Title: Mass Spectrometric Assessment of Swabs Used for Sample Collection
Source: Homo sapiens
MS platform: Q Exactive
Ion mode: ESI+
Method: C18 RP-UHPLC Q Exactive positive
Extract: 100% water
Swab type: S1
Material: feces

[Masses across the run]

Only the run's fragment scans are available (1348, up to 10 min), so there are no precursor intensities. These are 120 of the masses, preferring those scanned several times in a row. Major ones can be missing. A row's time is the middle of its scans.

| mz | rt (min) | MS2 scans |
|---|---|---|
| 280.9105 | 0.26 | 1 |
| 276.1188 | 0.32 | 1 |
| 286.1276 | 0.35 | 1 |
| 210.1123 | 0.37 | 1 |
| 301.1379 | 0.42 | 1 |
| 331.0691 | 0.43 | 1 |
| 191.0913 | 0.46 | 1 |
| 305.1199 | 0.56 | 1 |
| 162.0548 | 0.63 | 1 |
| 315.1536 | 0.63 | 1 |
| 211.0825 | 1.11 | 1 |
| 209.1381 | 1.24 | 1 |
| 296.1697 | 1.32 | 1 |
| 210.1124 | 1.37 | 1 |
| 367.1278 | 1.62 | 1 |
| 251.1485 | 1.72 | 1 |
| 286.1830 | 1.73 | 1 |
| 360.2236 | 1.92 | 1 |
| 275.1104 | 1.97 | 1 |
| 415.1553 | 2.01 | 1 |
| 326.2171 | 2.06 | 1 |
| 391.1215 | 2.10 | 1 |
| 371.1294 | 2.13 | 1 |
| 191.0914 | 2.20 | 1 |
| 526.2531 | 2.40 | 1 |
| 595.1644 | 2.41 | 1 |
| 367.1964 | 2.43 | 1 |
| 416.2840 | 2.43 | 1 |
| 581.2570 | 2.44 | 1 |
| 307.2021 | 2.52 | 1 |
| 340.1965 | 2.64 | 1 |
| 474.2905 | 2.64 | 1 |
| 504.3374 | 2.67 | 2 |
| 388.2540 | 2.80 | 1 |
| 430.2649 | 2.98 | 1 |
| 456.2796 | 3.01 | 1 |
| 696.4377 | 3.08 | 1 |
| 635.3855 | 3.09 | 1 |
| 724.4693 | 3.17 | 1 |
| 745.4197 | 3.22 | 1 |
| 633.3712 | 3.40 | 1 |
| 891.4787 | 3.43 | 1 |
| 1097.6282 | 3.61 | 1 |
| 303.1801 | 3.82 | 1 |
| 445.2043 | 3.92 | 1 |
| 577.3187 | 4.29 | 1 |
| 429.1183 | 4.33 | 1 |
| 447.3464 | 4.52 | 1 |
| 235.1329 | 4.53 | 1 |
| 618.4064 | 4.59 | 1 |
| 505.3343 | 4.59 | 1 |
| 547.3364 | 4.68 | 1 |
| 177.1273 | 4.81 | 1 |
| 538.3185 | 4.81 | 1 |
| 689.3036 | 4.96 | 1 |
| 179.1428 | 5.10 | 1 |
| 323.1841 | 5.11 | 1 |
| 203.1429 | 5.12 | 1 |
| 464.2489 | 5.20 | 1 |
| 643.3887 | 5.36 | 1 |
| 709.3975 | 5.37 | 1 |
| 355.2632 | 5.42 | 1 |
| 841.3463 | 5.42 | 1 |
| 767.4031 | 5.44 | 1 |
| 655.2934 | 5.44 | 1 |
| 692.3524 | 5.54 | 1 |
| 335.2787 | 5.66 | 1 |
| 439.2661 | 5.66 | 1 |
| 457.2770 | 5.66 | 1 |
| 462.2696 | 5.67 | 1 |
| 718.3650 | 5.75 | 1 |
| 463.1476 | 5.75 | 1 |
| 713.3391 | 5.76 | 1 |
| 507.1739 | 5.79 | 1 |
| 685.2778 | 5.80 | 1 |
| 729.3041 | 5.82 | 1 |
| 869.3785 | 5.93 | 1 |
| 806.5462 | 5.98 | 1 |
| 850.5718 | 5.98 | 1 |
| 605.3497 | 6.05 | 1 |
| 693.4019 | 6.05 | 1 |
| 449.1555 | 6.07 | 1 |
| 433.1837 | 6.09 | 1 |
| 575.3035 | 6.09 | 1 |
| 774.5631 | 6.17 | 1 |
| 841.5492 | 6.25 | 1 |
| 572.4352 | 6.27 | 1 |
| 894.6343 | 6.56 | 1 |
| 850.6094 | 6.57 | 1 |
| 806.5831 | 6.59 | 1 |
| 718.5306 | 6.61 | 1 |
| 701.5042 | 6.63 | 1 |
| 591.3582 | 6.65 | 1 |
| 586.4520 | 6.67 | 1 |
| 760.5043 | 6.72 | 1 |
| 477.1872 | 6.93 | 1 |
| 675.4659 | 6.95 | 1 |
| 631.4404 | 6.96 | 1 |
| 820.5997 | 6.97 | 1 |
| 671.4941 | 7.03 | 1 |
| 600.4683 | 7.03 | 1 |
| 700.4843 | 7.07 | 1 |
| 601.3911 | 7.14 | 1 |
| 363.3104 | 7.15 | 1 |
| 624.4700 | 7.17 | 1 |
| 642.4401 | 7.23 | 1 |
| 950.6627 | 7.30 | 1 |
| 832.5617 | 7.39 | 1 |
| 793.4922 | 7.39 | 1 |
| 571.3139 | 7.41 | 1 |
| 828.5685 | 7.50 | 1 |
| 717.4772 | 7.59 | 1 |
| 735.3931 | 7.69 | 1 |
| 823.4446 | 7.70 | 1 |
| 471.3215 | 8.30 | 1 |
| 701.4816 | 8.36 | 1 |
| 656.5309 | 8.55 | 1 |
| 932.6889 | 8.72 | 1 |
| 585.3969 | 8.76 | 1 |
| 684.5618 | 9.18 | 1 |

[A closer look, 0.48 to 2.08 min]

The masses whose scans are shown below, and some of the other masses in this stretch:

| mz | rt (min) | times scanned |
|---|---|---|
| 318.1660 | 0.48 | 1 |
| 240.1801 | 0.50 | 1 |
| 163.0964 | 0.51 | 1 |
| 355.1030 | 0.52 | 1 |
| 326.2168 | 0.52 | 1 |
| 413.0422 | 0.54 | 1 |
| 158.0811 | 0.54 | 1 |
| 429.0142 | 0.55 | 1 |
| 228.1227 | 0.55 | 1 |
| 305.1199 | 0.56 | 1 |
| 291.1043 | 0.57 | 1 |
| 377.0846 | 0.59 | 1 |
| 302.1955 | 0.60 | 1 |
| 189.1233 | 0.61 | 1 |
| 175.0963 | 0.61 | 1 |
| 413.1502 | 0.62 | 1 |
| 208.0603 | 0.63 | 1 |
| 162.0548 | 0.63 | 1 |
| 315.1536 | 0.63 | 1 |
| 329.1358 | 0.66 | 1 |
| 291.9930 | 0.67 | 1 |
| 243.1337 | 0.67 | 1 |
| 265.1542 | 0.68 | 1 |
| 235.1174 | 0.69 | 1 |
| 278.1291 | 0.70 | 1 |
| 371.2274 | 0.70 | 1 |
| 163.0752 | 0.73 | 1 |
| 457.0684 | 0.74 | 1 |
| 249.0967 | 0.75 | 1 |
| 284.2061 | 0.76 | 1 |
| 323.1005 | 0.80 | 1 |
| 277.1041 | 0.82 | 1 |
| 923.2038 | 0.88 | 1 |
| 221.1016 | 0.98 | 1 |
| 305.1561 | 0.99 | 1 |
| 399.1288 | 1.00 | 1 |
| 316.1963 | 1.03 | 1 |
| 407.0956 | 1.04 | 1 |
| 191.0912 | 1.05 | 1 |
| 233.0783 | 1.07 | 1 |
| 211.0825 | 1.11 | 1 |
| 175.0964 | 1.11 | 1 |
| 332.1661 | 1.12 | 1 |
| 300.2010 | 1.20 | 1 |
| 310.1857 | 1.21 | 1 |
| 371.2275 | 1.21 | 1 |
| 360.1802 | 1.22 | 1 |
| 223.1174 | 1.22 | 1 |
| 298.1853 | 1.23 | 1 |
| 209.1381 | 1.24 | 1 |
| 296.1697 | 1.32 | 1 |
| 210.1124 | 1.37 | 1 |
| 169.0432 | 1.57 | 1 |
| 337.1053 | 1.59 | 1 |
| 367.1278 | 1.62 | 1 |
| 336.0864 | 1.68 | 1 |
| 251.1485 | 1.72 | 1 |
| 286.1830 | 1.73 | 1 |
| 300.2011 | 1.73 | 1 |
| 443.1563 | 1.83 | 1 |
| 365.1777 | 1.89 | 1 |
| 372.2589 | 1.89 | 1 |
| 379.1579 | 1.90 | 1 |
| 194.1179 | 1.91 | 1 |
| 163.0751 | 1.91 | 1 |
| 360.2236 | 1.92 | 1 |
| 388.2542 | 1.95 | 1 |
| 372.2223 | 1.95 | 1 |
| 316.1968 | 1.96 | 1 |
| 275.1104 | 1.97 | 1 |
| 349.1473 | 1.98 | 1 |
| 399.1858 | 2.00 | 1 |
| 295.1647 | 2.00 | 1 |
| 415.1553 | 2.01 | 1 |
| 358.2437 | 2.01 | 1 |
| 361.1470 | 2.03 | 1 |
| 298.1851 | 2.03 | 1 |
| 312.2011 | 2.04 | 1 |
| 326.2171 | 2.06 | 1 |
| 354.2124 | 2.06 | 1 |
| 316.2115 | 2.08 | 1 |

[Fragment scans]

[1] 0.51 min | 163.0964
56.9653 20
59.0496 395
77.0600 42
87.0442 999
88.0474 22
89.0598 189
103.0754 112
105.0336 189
The ion is C7H15O4+.
Peaks: 59.0496: C3H7O+; 77.0600: C3H9O2+ (C4H6O2 lost); 87.0442: C4H7O2+ (C3H8O2 lost); 89.0598: C4H9O2+ (C3H6O2 lost); 103.0754: C5H11O2+ (C2H4O2 lost)

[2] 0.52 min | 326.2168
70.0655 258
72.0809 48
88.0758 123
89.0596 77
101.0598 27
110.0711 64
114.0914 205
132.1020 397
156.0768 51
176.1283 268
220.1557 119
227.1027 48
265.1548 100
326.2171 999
Likely formula C14H31NO7 ([M+H]+, ion C14H32NO7+).
Peaks: 70.0655: C4H8N+; 72.0809: C4H10N+; 88.0758: C4H10NO+; 89.0596: C4H9O2+; 101.0598: C5H9O2+; 114.0914: C6H12NO+; 132.1020: C6H14NO2+; 176.1283: C8H18NO3+; 326.2171: C14H32NO7+ precursor
Possible structures for C14H31NO7 [M+H]+ (probability): OCCOCCNCCOCCOCCOCCOCCO 21%; 2-[bis[2-[2-(2-hydroxyethoxy)ethoxy]ethyl]amino]ethanol, OCCOCCOCCN(CCO)CCOCCOCCO 13%; OCCOCCOCCN(CCOCCO)CCOCCO 10%; OCCOCCOCCNCCOCCOCCOCCO 9%; other 47%

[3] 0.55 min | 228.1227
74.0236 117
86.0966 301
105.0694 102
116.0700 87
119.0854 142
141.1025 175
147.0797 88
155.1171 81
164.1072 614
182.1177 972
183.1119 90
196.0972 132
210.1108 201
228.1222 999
Likely formula C11H17NO4 ([M+H]+, ion C11H18NO4+). Class: Carboxylic acids and derivatives.
Peaks: 74.0236: C2H4NO2+; 86.0966: C5H12N+; 105.0694: C8H9+; 116.0700: C5H10NO2+; 119.0854: C9H11+; 147.0797: C10H11O+; 164.1072: C10H14NO+ (CH2O2 + H2O lost); 182.1177: C10H16NO2+ (CH2O2 lost); 196.0972: C10H14NO3+ (CH4O lost); 228.1222: C11H18NO4+ precursor

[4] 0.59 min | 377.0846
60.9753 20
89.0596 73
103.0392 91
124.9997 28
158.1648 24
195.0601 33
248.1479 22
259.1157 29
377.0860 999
Low-mass fragments fit 158.1648 C8H20N3+, 103.0392 C4H7O3+, 89.0596 C4H9O2+. Possible markers: 89.0596 (polyethylene glycol unit).

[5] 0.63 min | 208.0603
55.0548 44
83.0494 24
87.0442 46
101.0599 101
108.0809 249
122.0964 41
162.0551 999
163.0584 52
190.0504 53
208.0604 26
Likely formula C10H9NO4 ([M+H]+, ion C10H10NO4+).
Peaks: 55.0548: C4H7+; 87.0442: C4H7O2+; 108.0809: C7H10N+ (C3O4 lost); 162.0551: C9H8NO2+ (CH2O2 lost); 190.0504: C10H8NO3+ (H2O lost); 208.0604: C10H10NO4+ precursor

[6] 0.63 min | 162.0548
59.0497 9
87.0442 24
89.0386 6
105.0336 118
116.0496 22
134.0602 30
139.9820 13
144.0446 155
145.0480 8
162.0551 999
The ion is C9H8NO2+.
Peaks: 105.0336: C7H5O+ (C2H3NO lost); 116.0496: C8H6N+ (CH2O2 lost); 134.0602: C8H8NO+ (CO lost); 144.0446: C9H6NO+ (H2O lost); 162.0551: C9H8NO2+ precursor

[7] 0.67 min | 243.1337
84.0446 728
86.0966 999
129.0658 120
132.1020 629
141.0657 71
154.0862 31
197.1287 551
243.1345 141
Likely formula C11H18N2O4 ([M+H]+, ion C11H19N2O4+). Class: Carboxylic acids and derivatives.
Peaks: 84.0446: C4H6NO+; 86.0966: C5H12N+; 129.0658: C5H9N2O2+; 132.1020: C6H14NO2+; 141.0657: C6H9N2O2+; 197.1287: C10H17N2O2+ (CH2O2 lost); 243.1345: C11H19N2O4+ precursor
Possible structures for C11H18N2O4 [M+H]+ (probability): 3-(5-butan-2-yl-3,6-dioxopiperazin-2-yl)propanoic acid, CCC(C)C1NC(=O)C(CCC(=O)O)NC1=O 7%; PyroglutamylIsoleucine, CCC(C)C(NC(=O)C1CCC(=O)N1)C(=O)O 6%; Pyroglutamylleucine, CC(C)CC(NC(=O)C1CCC(=O)N1)C(=O)O 5%; other 82%

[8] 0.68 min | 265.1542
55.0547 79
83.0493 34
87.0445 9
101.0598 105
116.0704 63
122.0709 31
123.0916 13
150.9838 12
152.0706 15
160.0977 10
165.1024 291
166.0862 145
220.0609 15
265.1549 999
The ion is C14H21N2O3+.
Peaks: 55.0547: C4H7+; 83.0493: C5H7O+; 101.0598: C5H9O2+; 116.0704: C5H10NO2+; 123.0916: C7H11N2+; 152.0706: C8H10NO2+; 165.1024: C9H13N2O+; 166.0862: C9H12NO2+ (C5H9NO lost); 265.1549: C14H21N2O3+ precursor

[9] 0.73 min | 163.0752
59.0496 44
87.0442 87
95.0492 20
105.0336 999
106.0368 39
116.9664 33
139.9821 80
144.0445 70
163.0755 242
The ion is C10H11O2+.
Peaks: 59.0496: C3H7O+; 87.0442: C4H7O2+ (C6H4 lost); 105.0336: C7H5O+ (C3H6O lost); 163.0755: C10H11O2+ precursor

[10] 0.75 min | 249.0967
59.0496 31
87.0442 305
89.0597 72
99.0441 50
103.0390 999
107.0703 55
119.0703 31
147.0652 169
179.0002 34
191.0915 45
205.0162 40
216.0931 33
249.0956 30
Likely formula C10H16O7 ([M+H]+, ion C10H17O7+).
Peaks: 87.0442: C4H7O2+; 89.0597: C4H9O2+; 99.0441: C5H7O2+; 103.0390: C4H7O3+; 107.0703: C4H11O3+; 147.0652: C6H11O4+; 191.0915: C8H15O5+ (C2H2O2 lost); 249.0956: C10H17O7+ precursor
Possible structures for C10H16O7 [M+H]+ (probability): 1,4,7,10,13-pentaoxacyclopentadecane-2,6-dione, O=C1COCC(=O)OCCOCCOCCO1 19%; 1,4,7,10,13-pentaoxacyclopentadecane-2,12-dione, O=C1COCCOCCOCC(=O)OCCO1 4%; O=C1COCCOCCOCCOC(=O)CO1 (in silico) 3%; O=C1COCCOCC(=O)OCCOCCO1 (in silico) 3%; other 71%

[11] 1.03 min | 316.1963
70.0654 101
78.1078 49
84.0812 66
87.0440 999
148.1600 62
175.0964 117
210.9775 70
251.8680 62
The ion is C12H30NO8+. This ion alone may not settle the call.
Peaks: 70.0654: C4H8N+; 84.0812: C5H10N+; 87.0440: C4H7O2+

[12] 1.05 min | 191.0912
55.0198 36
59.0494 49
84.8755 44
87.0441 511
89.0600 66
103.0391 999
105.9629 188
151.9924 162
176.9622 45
The ion is C8H15O5+.
Peaks: 59.0494: C3H7O+; 87.0441: C4H7O2+; 89.0600: C4H9O2+; 103.0391: C4H7O3+ (C4H8O2 lost)
Possible structures for C8H14O5 [M+H]+ (probability): 2-(1,3-dioxolan-2-ylmethoxymethyl)-1,3-dioxolane, C1COC(COCC2OCCO2)O1 15%; 2-[2-[2-(2-hydroxyethoxy)ethenoxy]ethenoxy]ethanol, OCCOC=COC=COCCO 4%; other 81%

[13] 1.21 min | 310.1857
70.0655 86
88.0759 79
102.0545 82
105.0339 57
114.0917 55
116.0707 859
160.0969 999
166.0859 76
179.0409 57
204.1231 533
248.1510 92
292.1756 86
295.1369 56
Likely formula C13H27NO7 ([M+H]+, ion C13H28NO7+).
Peaks: 70.0655: C4H8N+; 88.0759: C4H10NO+; 102.0545: C4H8NO2+; 105.0339: C7H5O+; 114.0917: C6H12NO+; 116.0707: C5H10NO2+; 160.0969: C7H14NO3+; 166.0859: C9H12NO2+; 204.1231: C9H18NO4+; 292.1756: C13H26NO6+ (H2O lost)
Possible structures for C13H27NO7 [M+H]+ (probability): O=CN(CCOCCOCCO)CCOCCOCCO (in silico) 16%; CNC(=O)COCCOCCOCCOCCOCCO 5%; other 79%

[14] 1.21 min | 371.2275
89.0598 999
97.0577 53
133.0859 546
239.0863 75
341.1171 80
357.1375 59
The ion is C16H35O9+.
Peaks: 89.0598: C4H9O2+

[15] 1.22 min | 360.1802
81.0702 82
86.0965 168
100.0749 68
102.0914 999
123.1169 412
Level 4: C20H26NO5+.
Peaks: 81.0702: C6H9+; 86.0965: C5H12N+; 100.0749: C5H10NO+; 102.0914: C5H12NO+; 123.1169: C9H15+

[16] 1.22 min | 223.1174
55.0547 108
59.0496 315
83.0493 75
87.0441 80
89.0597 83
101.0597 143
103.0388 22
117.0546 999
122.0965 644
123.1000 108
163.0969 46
Likely formula C9H18O6 ([M+H]+, ion C9H19O6+).
Peaks: 55.0547: C4H7+; 59.0496: C3H7O+; 83.0493: C5H7O+; 87.0441: C4H7O2+; 89.0597: C4H9O2+; 101.0597: C5H9O2+; 117.0546: C5H9O3+; 163.0969: C7H15O4+ (C2H4O2 lost)

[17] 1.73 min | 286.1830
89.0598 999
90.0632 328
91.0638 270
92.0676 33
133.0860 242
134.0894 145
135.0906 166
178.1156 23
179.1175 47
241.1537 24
Low-mass fragments fit 89.0598 C4H9O2+. Possible markers: 89.0598 (polyethylene glycol unit).

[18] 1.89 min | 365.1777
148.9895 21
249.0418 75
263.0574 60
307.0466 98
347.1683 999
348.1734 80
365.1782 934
Tentative formulas, best first: C20H29O4S+, score 0.14. Neutral losses: H2O to 347.1683.

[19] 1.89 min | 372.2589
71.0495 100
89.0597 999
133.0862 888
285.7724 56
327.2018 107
Best ion formula, uncertain: C16H38NO8+.
Peaks: 71.0495: C4H7O+; 89.0597: C4H9O2+; 327.2018: C14H31O8+ (C2H7N lost)
Possible structures for C16H34O8 [M+NH4]+ (probability): OCCCC(OCCCCOCCOCCO)OCCOCCO 10%; CCOCCOCCOCCOCCOCCOCCOCCO 4%; CCCCOC(O)COCCOCCOCCOCCOCCO 3%; other 83%

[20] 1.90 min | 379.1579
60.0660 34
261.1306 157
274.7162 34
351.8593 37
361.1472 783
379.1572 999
The ion is C14H28NaO10+. This scan alone may not settle the call.
Peaks: 261.1306: C10H22NaO6+; 361.1472: C14H26NaO9+ (H2O lost); 379.1572: C14H28NaO10+ precursor

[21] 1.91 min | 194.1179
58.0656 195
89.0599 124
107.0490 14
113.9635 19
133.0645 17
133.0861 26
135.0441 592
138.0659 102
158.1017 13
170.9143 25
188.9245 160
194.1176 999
[M]+ of C11H16NO2; a weak lead is (4-carboxyphenyl)methyl-trimethylazanium, C[N+](C)(C)Cc1ccc(C(=O)O)cc1 or something close to it.
Peaks: 58.0656: C3H8N+; 135.0441: C8H7O2+ (C3H9N lost); 194.1176: C11H16NO2+ precursor
Possible structures for C11H16NO2 [M]+ (probability): (4-carboxyphenyl)methyl-trimethylazanium, C[N+](C)(C)Cc1ccc(C(=O)O)cc1 49%; (3-carboxyphenyl)methyl-trimethylazanium, C[N+](C)(C)Cc1cccc(C(=O)O)c1 3%; other 48%

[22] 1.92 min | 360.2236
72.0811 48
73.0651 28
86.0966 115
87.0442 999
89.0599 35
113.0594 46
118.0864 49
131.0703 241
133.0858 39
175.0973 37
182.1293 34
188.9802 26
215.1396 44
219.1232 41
Best ion formula, uncertain: C14H34NO9+. This ion alone may not settle the call.
Peaks: 72.0811: C4H10N+; 86.0966: C5H12N+; 87.0442: C4H7O2+; 113.0594: C6H9O2+; 118.0864: C5H12NO2+; 131.0703: C6H11O3+

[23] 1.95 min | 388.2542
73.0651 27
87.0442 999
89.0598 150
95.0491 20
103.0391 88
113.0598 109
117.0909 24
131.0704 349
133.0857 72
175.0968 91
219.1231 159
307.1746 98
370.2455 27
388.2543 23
[M+NH4]+ of C16H34O9; best candidate, uncertain: Octaethylene glycol, OCCOCCOCCOCCOCCOCCOCCOCCO. Class: Organooxygen compounds.
Peaks: 87.0442: C4H7O2+; 89.0598: C4H9O2+; 103.0391: C4H7O3+; 113.0598: C6H9O2+; 131.0704: C6H11O3+; 175.0968: C8H15O4+; 307.1746: C14H27O7+; 388.2543: C16H38NO9+ precursor
Possible structures for C16H34O9 [M+NH4]+ (probability): Octaethylene glycol, OCCOCCOCCOCCOCCOCCOCCOCCO 65%; other 35%

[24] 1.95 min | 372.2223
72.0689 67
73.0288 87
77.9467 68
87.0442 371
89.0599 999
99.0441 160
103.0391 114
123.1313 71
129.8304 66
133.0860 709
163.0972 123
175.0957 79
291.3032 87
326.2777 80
Likely formula C15H30O9 ([M+NH4]+, ion C15H34NO9+).
Peaks: 73.0288: C3H5O2+; 87.0442: C4H7O2+; 89.0599: C4H9O2+; 99.0441: C5H7O2+; 103.0391: C4H7O3+; 163.0972: C7H15O4+; 175.0957: C8H15O4+
Possible structures for C15H30O9 [M+NH4]+ (probability): O=C(O)CCOCCOCCOCCOCCOCCOCCO 23%; COC(=O)COCCOCCOCCOCCOCCOCCO 10%; other 67%

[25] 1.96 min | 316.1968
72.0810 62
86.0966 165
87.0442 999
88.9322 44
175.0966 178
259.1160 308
Best ion formula, uncertain: C12H30NO8+. This ion alone may not settle the call.
Peaks: 72.0810: C4H10N+; 86.0966: C5H12N+; 87.0442: C4H7O2+

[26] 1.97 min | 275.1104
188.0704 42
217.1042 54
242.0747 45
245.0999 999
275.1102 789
Best ion formula, uncertain: C10H20NaO7+.
Peaks: 217.1042: C8H18NaO5+ (C2H2O2 lost); 245.0999: C9H18NaO6+ (CH2O lost); 275.1102: C10H20NaO7+ precursor

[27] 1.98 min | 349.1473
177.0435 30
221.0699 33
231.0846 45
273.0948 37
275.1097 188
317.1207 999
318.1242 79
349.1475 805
Likely formula C13H26O9 ([M+Na]+, ion C13H26NaO9+).
Peaks: 231.0846: C8H16NaO6+; 275.1097: C10H20NaO7+ (C3H6O2 lost); 317.1207: C12H22NaO8+ (CH4O lost); 349.1475: C13H26NaO9+ precursor

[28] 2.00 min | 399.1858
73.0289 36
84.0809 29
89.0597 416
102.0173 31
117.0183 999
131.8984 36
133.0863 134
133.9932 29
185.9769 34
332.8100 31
Likely formula C16H30O11 ([M+H]+, ion C16H31O11+). Class: Carboxylic acids and derivatives.
Peaks: 89.0597: C4H9O2+; 117.0183: C4H5O4+
Possible structures for C16H30O11 [M+H]+ (probability): O=C(O)C(=O)OCCOCCOCCOCCOCCOCCOCCO (in silico) 13%; O=C(OCCOCCOCCO)C(=O)OCCOCCOCCOCCO (in silico) 5%; other 82%

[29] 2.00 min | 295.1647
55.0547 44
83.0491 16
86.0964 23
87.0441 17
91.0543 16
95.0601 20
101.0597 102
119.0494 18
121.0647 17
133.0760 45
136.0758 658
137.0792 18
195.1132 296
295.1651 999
Likely formula C15H22N2O4 ([M+H]+, ion C15H23N2O4+). Class: Carboxylic acids and derivatives.
Peaks: 55.0547: C4H7+; 101.0597: C5H9O2+; 136.0758: C8H10NO+; 195.1132: C10H15N2O2+; 295.1651: C15H23N2O4+ precursor
Possible structures for C15H22N2O4 [M+H]+ (probability): H-Tyr-Ile-OH, CCC(C)C(NC(=O)C(N)Cc1ccc(O)cc1)C(=O)O 15%; H-Tyr-Leu-OH, CC(C)CC(NC(=O)C(N)Cc1ccc(O)cc1)C(=O)O 9%; other 76%

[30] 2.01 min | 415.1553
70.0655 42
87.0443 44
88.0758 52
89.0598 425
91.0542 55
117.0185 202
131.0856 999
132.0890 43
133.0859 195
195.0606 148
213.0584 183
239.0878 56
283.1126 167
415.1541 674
Neutral losses: C5H8O4 to 283.1126. Low-mass fragments fit 131.0856 C10H11+, 117.0185 C4H5O4+, 91.0542 C7H7+, 89.0598 C4H9O2+, 88.0758 C4H10NO+. Possible markers: 89.0598 (polyethylene glycol unit).

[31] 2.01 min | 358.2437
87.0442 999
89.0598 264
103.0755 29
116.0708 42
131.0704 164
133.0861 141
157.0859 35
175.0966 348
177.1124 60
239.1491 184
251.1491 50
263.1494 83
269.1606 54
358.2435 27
Best ion formula, uncertain: C15H36NO8+. This spectrum alone may not be enough to confirm it.
Peaks: 87.0442: C4H7O2+; 89.0598: C4H9O2+; 131.0704: C6H11O3+; 175.0966: C8H15O4+; 239.1491: C10H23O6+; 263.1494: C12H23O6+; 269.1606: C11H25O7+ (C4H11NO lost); 358.2435: C15H36NO8+ precursor
Possible structures for C15H32O8 [M+NH4]+ (probability): COCCOCCOCCOCCOCCOCCOCCO 20%; other 80%

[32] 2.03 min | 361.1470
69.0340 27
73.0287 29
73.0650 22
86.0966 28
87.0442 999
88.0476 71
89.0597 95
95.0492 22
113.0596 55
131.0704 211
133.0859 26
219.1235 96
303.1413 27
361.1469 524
Best ion formula, uncertain: C14H26NaO9+.
Peaks: 87.0442: C4H7O2+; 89.0597: C4H9O2+; 113.0596: C6H9O2+; 131.0704: C6H11O3+; 219.1235: C10H19O5+; 361.1469: C14H26NaO9+ precursor
Possible structures for C14H26O9 [M+Na]+ (probability): CC(=O)OCCOCCOCCOCCOCCOCC(=O)O 48%; other 52%

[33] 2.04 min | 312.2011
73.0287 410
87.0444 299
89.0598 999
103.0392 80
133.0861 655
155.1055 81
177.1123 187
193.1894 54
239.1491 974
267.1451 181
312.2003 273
Tentative formulas, best first: C13H30NO7+, score 0.73. Assuming C13H30NO7+: fragment formulas: 239.1491 C10H23O6+, 103.0392 C4H7O3+, 89.0598 C4H9O2+, 87.0444 C4H7O2+, 73.0287 C3H5O2+.

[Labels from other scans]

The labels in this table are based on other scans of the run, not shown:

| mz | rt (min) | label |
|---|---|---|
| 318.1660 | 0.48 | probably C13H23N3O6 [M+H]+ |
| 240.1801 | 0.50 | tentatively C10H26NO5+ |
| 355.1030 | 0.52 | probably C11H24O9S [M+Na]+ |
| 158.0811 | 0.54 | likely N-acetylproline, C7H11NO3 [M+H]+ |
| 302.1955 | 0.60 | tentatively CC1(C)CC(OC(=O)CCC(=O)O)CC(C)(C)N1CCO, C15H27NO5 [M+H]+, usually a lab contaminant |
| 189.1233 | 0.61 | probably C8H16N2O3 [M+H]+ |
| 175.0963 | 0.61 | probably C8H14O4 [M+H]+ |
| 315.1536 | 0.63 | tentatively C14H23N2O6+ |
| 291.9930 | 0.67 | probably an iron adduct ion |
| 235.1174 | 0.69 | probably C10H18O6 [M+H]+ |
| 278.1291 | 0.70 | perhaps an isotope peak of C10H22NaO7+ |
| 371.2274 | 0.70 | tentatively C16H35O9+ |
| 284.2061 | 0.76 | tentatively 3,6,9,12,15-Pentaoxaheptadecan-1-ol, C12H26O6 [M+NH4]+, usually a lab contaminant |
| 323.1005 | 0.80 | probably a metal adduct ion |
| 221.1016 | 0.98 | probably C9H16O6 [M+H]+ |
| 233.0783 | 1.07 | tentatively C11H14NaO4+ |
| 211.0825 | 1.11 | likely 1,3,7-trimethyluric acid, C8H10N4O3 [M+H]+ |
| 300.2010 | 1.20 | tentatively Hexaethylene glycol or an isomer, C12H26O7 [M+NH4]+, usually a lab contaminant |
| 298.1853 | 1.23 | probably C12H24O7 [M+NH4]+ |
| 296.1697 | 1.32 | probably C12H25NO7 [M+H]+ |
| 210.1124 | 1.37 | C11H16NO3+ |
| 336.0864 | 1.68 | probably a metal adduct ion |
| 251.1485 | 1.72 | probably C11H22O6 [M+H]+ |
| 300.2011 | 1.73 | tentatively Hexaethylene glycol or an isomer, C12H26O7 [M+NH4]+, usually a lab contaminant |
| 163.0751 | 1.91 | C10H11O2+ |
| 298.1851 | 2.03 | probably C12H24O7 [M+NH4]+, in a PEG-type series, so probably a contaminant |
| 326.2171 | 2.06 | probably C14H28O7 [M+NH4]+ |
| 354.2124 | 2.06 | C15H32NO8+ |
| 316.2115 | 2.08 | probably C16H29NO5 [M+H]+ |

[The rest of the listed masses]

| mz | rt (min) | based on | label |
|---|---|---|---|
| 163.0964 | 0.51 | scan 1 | C7H15O4+ |
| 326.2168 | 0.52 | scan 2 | probably C14H31NO7 [M+H]+ |
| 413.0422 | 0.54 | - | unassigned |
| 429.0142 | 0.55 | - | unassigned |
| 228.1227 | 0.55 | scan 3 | probably C11H17NO4 [M+H]+ |
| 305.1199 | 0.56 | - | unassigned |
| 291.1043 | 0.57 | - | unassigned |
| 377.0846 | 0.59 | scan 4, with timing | probably [M+2Na-H]+ of the molecule that gives 355.1030 (C11H24O9S) |
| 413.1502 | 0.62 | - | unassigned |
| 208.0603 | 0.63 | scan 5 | probably C10H9NO4 [M+H]+ |
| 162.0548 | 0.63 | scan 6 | C9H8NO2+ |
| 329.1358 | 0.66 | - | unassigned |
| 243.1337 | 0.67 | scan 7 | probably C11H18N2O4 [M+H]+ |
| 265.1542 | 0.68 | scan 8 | C14H21N2O3+ |
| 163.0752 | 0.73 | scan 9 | C10H11O2+ |
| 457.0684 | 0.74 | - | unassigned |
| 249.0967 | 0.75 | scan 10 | probably C10H16O7 [M+H]+ |
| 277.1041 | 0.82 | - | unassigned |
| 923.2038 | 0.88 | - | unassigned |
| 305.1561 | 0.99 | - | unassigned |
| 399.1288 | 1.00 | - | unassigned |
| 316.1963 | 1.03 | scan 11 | probably C12H30NO8+ |
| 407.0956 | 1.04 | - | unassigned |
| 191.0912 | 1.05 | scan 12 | C8H15O5+ |
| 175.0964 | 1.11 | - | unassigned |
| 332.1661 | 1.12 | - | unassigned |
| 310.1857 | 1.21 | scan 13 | probably C13H27NO7 [M+H]+ |
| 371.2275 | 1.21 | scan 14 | C16H35O9+ |
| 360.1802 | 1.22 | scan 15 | C20H26NO5+ |
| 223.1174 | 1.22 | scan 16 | probably C9H18O6 [M+H]+ |
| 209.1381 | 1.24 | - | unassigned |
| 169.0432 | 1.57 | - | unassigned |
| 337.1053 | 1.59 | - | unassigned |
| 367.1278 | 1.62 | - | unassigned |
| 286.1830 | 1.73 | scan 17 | unassigned |
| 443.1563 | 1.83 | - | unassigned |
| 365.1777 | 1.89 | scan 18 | unassigned |
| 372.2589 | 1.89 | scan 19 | tentatively C16H38NO8+ |
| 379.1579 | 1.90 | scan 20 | probably C14H28NaO10+ |
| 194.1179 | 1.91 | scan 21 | tentatively (4-carboxyphenyl)methyl-trimethylazanium or an isomer, C11H16NO2 [M]+, usually a lab contaminant |
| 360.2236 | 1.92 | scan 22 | tentatively C14H34NO9+ |
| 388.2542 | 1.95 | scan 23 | tentatively Octaethylene glycol, C16H34O9 [M+NH4]+, usually a lab contaminant |
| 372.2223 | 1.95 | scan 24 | probably C15H30O9 [M+NH4]+ |
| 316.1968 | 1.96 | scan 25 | tentatively C12H30NO8+ |
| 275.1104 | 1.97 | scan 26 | tentatively C10H20NaO7+ |
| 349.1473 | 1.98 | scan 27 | probably C13H26O9 [M+Na]+ |
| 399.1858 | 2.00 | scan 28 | probably C16H30O11 [M+H]+ |
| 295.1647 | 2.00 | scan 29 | probably C15H22N2O4 [M+H]+ |
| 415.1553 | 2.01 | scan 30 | unassigned |
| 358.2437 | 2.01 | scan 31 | tentatively C15H36NO8+ |
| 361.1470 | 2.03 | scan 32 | tentatively C14H26NaO9+ |
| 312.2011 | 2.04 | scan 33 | unassigned |

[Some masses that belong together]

- At 0.52 min, 2 masses probably come from one molecule, C11H24O9S: 355.1030 [M+Na]+ and 377.0846 [M+2Na-H]+.